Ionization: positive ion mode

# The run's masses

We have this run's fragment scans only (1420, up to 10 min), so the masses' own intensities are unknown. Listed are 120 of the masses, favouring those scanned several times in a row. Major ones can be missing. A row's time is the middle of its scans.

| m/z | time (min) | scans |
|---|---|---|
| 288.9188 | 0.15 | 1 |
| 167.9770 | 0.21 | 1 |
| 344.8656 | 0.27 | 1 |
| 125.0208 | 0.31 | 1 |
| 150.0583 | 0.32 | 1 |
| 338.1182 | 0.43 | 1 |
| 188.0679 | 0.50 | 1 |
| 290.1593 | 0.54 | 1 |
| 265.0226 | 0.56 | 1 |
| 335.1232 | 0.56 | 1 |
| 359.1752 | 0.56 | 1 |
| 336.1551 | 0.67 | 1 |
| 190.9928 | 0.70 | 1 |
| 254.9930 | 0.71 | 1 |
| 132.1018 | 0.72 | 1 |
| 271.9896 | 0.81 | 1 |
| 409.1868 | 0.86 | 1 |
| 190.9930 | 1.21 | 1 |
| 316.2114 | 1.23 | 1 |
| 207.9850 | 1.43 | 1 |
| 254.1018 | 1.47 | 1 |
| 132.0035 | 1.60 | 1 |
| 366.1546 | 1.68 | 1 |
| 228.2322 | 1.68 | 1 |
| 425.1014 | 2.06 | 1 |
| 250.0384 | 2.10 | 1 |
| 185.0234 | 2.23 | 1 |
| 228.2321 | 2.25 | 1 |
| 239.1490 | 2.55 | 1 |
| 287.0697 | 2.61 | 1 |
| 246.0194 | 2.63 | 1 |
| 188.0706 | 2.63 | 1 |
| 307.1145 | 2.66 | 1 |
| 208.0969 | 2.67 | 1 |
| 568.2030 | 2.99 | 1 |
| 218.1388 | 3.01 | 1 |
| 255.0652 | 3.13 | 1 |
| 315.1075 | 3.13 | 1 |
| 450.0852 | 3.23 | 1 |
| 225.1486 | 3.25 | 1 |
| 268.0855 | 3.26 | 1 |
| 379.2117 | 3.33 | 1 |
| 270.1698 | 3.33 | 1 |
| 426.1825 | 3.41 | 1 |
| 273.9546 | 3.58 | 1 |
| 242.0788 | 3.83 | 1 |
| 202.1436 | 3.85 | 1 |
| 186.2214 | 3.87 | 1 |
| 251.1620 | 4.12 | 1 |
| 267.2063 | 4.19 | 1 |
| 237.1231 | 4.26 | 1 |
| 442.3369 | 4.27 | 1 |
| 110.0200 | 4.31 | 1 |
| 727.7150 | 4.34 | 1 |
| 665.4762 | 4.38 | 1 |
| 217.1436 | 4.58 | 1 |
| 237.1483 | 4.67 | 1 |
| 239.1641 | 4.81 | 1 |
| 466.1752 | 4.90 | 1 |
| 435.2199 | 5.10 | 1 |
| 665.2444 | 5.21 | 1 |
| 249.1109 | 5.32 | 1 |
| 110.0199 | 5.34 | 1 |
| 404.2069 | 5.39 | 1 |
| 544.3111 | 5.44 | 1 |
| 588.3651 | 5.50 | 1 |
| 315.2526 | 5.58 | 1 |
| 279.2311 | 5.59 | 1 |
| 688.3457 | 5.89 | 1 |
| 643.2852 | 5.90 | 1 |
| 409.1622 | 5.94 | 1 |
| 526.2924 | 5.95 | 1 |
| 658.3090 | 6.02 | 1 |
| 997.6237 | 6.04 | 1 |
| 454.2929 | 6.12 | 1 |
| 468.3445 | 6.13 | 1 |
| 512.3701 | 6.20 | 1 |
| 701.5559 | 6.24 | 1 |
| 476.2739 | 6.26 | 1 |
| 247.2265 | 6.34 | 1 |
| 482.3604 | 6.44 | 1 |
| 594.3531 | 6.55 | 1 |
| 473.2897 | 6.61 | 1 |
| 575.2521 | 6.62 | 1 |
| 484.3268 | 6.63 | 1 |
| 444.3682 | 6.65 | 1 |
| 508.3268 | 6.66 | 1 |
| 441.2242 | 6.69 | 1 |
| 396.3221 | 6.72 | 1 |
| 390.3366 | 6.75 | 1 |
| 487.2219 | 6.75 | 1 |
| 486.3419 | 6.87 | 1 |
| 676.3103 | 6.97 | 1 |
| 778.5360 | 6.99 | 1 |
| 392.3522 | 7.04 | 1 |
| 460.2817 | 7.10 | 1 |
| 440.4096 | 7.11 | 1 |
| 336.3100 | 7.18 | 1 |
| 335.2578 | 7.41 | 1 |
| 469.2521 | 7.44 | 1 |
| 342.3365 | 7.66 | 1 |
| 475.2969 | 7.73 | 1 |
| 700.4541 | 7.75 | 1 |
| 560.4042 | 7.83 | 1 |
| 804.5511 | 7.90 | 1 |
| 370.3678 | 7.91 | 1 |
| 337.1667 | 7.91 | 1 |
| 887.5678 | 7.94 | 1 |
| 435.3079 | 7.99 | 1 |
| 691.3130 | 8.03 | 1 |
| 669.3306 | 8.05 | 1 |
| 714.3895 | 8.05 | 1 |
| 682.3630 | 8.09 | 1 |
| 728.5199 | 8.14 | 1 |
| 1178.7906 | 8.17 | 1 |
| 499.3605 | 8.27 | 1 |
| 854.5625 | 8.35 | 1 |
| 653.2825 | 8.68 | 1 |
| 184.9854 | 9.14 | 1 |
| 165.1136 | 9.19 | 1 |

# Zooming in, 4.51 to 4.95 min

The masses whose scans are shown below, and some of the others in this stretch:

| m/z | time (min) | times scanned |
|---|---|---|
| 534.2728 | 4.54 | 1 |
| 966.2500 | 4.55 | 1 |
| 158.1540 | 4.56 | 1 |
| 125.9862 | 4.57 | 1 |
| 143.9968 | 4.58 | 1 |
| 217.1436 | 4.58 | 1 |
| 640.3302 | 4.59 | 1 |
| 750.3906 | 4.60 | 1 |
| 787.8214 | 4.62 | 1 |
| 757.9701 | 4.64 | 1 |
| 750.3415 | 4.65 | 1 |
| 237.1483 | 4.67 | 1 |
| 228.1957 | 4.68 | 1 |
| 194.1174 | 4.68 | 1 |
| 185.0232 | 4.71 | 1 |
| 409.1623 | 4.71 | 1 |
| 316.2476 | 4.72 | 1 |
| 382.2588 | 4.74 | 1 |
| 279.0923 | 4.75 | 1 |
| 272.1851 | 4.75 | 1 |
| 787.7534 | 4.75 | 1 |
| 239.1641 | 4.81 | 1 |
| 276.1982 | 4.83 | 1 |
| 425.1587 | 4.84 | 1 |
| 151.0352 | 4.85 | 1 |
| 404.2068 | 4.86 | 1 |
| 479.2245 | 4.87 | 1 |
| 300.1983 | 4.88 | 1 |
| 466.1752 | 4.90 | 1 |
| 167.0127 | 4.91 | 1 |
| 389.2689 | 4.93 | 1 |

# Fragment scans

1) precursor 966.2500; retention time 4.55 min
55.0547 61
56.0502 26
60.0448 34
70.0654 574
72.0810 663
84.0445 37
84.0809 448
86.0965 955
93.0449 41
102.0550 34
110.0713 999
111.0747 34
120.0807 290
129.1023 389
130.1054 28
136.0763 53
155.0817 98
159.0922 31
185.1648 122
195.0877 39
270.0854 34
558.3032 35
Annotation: Small ions: 155.0817 C7H11N2O2+, 136.0763 C8H10NO+, 129.1023 C6H13N2O+, 120.0807 C8H10N+, 110.0713 C5H8N3+, 86.0965 C5H12N+, 84.0809 C5H10N+, 72.0810 C4H10N+, 70.0654 C4H8N+, 55.0547 C4H7+.

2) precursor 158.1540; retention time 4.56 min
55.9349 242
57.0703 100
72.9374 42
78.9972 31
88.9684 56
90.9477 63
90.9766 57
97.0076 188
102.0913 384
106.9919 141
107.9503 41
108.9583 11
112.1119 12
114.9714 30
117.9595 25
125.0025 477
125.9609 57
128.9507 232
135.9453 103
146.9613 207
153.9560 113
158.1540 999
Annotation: Likely formula C9H19NO ([M+H]+, ion C9H20NO+). Some main peaks are unassigned, so the spectrum may be mixed.

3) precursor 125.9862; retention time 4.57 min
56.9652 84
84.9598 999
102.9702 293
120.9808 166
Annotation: Probably not a sample metabolite as such: calcium adduct ion, CaC3H4NO2+.

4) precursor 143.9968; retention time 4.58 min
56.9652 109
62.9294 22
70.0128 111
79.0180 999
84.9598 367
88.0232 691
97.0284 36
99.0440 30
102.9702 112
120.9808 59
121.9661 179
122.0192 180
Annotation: Likely inorganic or metal-containing ion. This scan alone may not settle the call.

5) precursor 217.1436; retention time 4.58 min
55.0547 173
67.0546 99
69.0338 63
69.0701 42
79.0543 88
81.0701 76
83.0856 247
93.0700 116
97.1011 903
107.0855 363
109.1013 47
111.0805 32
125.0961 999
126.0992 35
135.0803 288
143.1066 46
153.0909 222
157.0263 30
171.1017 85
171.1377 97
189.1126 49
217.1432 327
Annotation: Tentatively azelaic acid monoethyl ester, CCOC(=O)CCCCCCCC(=O)O (C11H20O4, [M+H]+).
Possible structures for C11H20O4 [M+H]+ (probability): azelaic acid monoethyl ester, CCOC(=O)CCCCCCCC(=O)O 0.54; Undecanedioic acid, O=C(O)CCCCCCCCCC(=O)O 0.03; something else 0.43
Peaks: m/z 55.0547 C4H7+; m/z 67.0546 C5H7+; m/z 69.0338 C4H5O+; m/z 69.0701 C5H9+; m/z 79.0543 C6H7+; m/z 81.0701 C6H9+; m/z 83.0856 C6H11+; m/z 93.0700 C7H9+; m/z 97.1011 C7H13+; m/z 107.0855 C8H11+; m/z 109.1013 C8H13+; m/z 125.0961 C8H13O+ (C3H8O3 lost); m/z 135.0803 C9H11O+; m/z 143.1066 C8H15O2+ (C3H6O2 lost); m/z 153.0909 C9H13O2+; m/z 171.1017 C9H15O3+ (C2H6O lost); m/z 171.1377 C10H19O2+ (CH2O2 lost); m/z 189.1126 C9H17O4+ (C2H4 lost); m/z 217.1432 C11H21O4+ precursor

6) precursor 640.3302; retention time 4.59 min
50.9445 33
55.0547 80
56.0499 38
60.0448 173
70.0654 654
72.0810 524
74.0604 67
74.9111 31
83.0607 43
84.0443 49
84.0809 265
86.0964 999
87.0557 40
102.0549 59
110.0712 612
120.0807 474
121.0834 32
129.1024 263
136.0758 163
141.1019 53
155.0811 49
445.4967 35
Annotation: Small ions: 141.1019 C7H13N2O+, 136.0758 C8H10NO+, 129.1024 C6H13N2O+, 120.0807 C8H10N+, 110.0712 C5H8N3+, 102.0549 C4H8NO2+, 86.0964 C5H12N+, 84.0809 C5H10N+, 74.0604 C3H8NO+, 72.0810 C4H10N+, 70.0654 C4H8N+, 60.0448 C2H6NO+, 55.0547 C4H7+.

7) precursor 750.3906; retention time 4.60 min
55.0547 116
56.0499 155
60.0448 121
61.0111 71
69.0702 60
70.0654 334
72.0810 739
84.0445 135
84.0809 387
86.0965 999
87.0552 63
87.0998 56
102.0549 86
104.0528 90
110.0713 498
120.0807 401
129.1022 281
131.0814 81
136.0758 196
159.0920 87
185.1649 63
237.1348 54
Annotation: Small ions: 159.0920 C10H11N2+, 136.0758 C8H10NO+, 131.0814 C5H11N2O2+, 129.1022 C6H13N2O+, 120.0807 C8H10N+, 110.0713 C5H8N3+, 102.0549 C4H8NO2+, 87.0552 C3H7N2O+, 86.0965 C5H12N+, 84.0809 C5H10N+, 84.0445 C4H6NO+, 72.0810 C4H10N+, 70.0654 C4H8N+, 69.0702 C5H9+, 60.0448 C2H6NO+, 56.0499 C3H6N+, 55.0547 C4H7+.

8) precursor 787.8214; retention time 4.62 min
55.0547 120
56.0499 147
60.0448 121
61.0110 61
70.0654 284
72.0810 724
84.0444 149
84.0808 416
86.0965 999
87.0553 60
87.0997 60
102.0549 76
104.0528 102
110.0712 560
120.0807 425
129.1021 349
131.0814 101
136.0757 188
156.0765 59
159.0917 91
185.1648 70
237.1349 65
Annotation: Small ions: 159.0917 C10H11N2+, 156.0765 C6H10N3O2+, 136.0757 C8H10NO+, 131.0814 C5H11N2O2+, 129.1021 C6H13N2O+, 120.0807 C8H10N+, 110.0712 C5H8N3+, 102.0549 C4H8NO2+, 87.0553 C3H7N2O+, 86.0965 C5H12N+, 84.0808 C5H10N+, 84.0444 C4H6NO+, 72.0810 C4H10N+, 70.0654 C4H8N+, 60.0448 C2H6NO+, 56.0499 C3H6N+, 55.0547 C4H7+.

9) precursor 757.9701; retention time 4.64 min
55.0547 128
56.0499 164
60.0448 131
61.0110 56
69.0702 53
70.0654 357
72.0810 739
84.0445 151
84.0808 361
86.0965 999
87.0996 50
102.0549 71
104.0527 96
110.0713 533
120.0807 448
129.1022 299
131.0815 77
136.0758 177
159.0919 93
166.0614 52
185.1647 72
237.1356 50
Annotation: Small ions: 159.0919 C10H11N2+, 136.0758 C8H10NO+, 131.0815 C5H11N2O2+, 129.1022 C6H13N2O+, 120.0807 C8H10N+, 110.0713 C5H8N3+, 102.0549 C4H8NO2+, 86.0965 C5H12N+, 84.0808 C5H10N+, 84.0445 C4H6NO+, 72.0810 C4H10N+, 70.0654 C4H8N+, 69.0702 C5H9+, 60.0448 C2H6NO+, 56.0499 C3H6N+, 55.0547 C4H7+.

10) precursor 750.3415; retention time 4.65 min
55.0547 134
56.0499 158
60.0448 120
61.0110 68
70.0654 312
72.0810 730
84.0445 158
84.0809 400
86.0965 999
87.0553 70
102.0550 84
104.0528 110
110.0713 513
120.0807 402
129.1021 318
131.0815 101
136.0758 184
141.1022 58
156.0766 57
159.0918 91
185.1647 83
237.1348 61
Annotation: Small ions: 159.0918 C10H11N2+, 156.0766 C6H10N3O2+, 141.1022 C7H13N2O+, 136.0758 C8H10NO+, 131.0815 C5H11N2O2+, 129.1021 C6H13N2O+, 120.0807 C8H10N+, 110.0713 C5H8N3+, 102.0550 C4H8NO2+, 87.0553 C3H7N2O+, 86.0965 C5H12N+, 84.0809 C5H10N+, 84.0445 C4H6NO+, 72.0810 C4H10N+, 70.0654 C4H8N+, 60.0448 C2H6NO+, 56.0499 C3H6N+, 55.0547 C4H7+.

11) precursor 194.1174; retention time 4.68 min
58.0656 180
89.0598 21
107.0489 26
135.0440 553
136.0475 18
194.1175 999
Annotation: Tentatively (4-carboxyphenyl)methyl-trimethylazanium, C[N+](C)(C)Cc1ccc(C(=O)O)cc1 (C11H16NO2, [M]+).
Possible structures for C11H16NO2 [M]+ (probability): (4-carboxyphenyl)methyl-trimethylazanium, C[N+](C)(C)Cc1ccc(C(=O)O)cc1 0.58; (3-carboxyphenyl)methyl-trimethylazanium, C[N+](C)(C)Cc1cccc(C(=O)O)c1 0.06; something else 0.36
Peaks: m/z 58.0656 C3H8N+; m/z 107.0489 C7H7O+ (C4H9NO lost); m/z 135.0440 C8H7O2+ (C3H9N lost); m/z 194.1175 C11H16NO2+ precursor

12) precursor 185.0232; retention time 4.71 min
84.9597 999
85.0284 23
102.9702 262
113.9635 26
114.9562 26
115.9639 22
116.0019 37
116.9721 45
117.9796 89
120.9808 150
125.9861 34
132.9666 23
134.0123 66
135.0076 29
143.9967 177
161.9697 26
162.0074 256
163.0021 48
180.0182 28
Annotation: Probably not a sample metabolite as such: calcium adduct ion, CaC5H9N2O3+.

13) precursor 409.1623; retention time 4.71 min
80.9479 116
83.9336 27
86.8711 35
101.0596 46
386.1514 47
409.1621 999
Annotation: Tentative composition C22H26NaO6+. Another ion of the same compound would help confirm this.

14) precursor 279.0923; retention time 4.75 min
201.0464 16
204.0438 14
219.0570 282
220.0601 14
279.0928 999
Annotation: Tentative composition C18H16OP+.

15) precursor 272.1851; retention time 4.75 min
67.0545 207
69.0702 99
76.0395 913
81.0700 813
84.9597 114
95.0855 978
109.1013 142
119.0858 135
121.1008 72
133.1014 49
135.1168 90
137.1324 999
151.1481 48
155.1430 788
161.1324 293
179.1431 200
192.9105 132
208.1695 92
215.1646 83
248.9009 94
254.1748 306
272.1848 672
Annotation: A weak lead: FA 12:1;O amide of glycine, C14H25NO4, [M+H]+.
Peaks: m/z 67.0545 C5H7+; m/z 69.0702 C5H9+; m/z 76.0395 C2H6NO2+; m/z 81.0700 C6H9+; m/z 95.0855 C7H11+; m/z 109.1013 C8H13+; m/z 119.0858 C9H11+; m/z 121.1008 C9H13+; m/z 133.1014 C10H13+; m/z 135.1168 C10H15+; m/z 137.1324 C10H17+; m/z 151.1481 C11H19+; m/z 155.1430 C10H19O+; m/z 161.1324 C12H17+; m/z 179.1431 C12H19O+ (C2H7NO3 lost); m/z 208.1695 C13H22NO+ (CH2O2 + H2O lost); m/z 215.1646 C12H23O3+ (C2H3NO lost); m/z 254.1748 C14H24NO3+ (H2O lost); m/z 272.1848 C14H26NO4+ precursor

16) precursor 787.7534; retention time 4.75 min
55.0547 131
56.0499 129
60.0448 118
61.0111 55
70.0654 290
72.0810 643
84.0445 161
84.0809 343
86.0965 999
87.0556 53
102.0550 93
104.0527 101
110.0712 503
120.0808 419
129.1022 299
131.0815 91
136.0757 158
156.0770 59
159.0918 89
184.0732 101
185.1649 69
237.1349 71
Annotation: Small ions: 159.0918 C10H11N2+, 156.0770 C6H10N3O2+, 136.0757 C8H10NO+, 131.0815 C5H11N2O2+, 129.1022 C6H13N2O+, 120.0808 C8H10N+, 110.0712 C5H8N3+, 102.0550 C4H8NO2+, 87.0556 C3H7N2O+, 86.0965 C5H12N+, 84.0809 C5H10N+, 84.0445 C4H6NO+, 72.0810 C4H10N+, 70.0654 C4H8N+, 60.0448 C2H6NO+, 56.0499 C3H6N+, 55.0547 C4H7+.

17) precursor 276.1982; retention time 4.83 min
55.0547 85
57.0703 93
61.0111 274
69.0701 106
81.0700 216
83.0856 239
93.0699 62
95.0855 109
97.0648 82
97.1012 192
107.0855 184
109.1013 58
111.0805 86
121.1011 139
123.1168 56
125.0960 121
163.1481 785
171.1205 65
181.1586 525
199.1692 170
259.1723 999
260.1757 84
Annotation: Mass differences fit NH3 to 259.1723. Small ions: 97.1012 C7H13+, 83.0856 C6H11+, 69.0701 C5H9+, 57.0703 C4H9+, 55.0547 C4H7+. Ranked ion formulas (unconfirmed): C14H30NO2S+, score 0.38.

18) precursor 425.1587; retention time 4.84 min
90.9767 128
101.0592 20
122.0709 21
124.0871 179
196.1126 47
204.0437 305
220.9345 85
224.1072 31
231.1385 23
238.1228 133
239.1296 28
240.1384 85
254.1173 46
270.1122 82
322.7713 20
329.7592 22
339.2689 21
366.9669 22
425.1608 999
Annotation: Small ions: 124.0871 C6H10N3+, 122.0709 C6H8N3+.

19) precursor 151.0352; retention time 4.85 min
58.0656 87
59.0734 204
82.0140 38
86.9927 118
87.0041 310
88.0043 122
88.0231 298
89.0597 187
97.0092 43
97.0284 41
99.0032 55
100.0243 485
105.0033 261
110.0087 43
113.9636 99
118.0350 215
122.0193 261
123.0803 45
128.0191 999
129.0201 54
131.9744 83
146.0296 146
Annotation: Probably not a sample metabolite as such: magnesium adduct ion, MgC5H7N2O2+.

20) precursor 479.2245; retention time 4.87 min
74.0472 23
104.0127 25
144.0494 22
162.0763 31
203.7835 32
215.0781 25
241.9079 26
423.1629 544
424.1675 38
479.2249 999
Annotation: Mass differences fit C4H8 to 423.1629. Small ions: 162.0763 C6H12NO4+.

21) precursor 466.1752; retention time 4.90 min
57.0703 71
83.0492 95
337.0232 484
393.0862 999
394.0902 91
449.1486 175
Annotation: Mass differences fit NH3 to 449.1486. Ranked ion formulas (unconfirmed): C28H24N3O4+, score 0.82. Under C28H24N3O4+: peaks explained: 449.1486 C28H21N2O4+, 393.0862 C24H13N2O4+, 83.0492 C5H7O+, 57.0703 C4H9+.

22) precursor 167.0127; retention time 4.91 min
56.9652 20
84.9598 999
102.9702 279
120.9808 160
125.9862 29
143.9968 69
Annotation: Likely inorganic or metal-containing ion.

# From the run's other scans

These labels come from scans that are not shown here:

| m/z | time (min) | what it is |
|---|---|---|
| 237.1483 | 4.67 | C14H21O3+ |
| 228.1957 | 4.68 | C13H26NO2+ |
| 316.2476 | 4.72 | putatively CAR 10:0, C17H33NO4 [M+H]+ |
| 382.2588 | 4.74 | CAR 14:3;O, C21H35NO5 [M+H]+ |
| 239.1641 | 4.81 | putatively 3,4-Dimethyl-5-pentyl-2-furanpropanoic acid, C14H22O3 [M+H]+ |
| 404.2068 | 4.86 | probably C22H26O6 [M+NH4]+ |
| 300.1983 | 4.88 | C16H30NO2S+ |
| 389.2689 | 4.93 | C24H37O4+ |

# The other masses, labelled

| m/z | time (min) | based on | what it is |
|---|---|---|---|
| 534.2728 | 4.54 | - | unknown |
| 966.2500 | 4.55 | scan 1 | unknown |
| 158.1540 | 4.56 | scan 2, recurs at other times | probably C9H19NO [M+H]+ (the spectrum may be mixed) (perhaps background, or a peak's tail) |
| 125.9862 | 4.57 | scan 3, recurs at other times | probably a calcium adduct ion (perhaps background, or a peak's tail) |
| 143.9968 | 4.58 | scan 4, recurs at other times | probably an inorganic or metal-containing ion (perhaps background, or a peak's tail) |
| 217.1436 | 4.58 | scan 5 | tentatively azelaic acid monoethyl ester, C11H20O4 [M+H]+ |
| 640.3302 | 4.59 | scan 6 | unknown |
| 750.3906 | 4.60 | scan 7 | unknown |
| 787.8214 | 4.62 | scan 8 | unknown |
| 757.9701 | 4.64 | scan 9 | unknown |
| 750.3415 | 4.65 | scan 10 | unknown |
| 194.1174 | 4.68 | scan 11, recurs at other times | tentatively (4-carboxyphenyl)methyl-trimethylazanium, C11H16NO2 [M]+, usually a lab contaminant (perhaps background, or a peak's tail) |
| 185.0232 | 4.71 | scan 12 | probably a calcium adduct ion |
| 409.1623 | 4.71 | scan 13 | tentatively C22H26NaO6+ |
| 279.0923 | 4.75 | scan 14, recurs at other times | tentatively C18H16OP+ (perhaps background, or a peak's tail) |
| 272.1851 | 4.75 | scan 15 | tentatively FA 12:1;O amide of glycine, C14H25NO4 [M+H]+ |
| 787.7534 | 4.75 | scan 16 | unknown |
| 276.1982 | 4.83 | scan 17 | unknown |
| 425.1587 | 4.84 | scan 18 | unknown |
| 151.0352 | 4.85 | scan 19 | probably a magnesium adduct ion |
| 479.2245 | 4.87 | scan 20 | unknown |
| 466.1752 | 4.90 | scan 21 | unknown |
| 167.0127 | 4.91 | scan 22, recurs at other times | probably an inorganic or metal-containing ion (perhaps background, or a peak's tail) |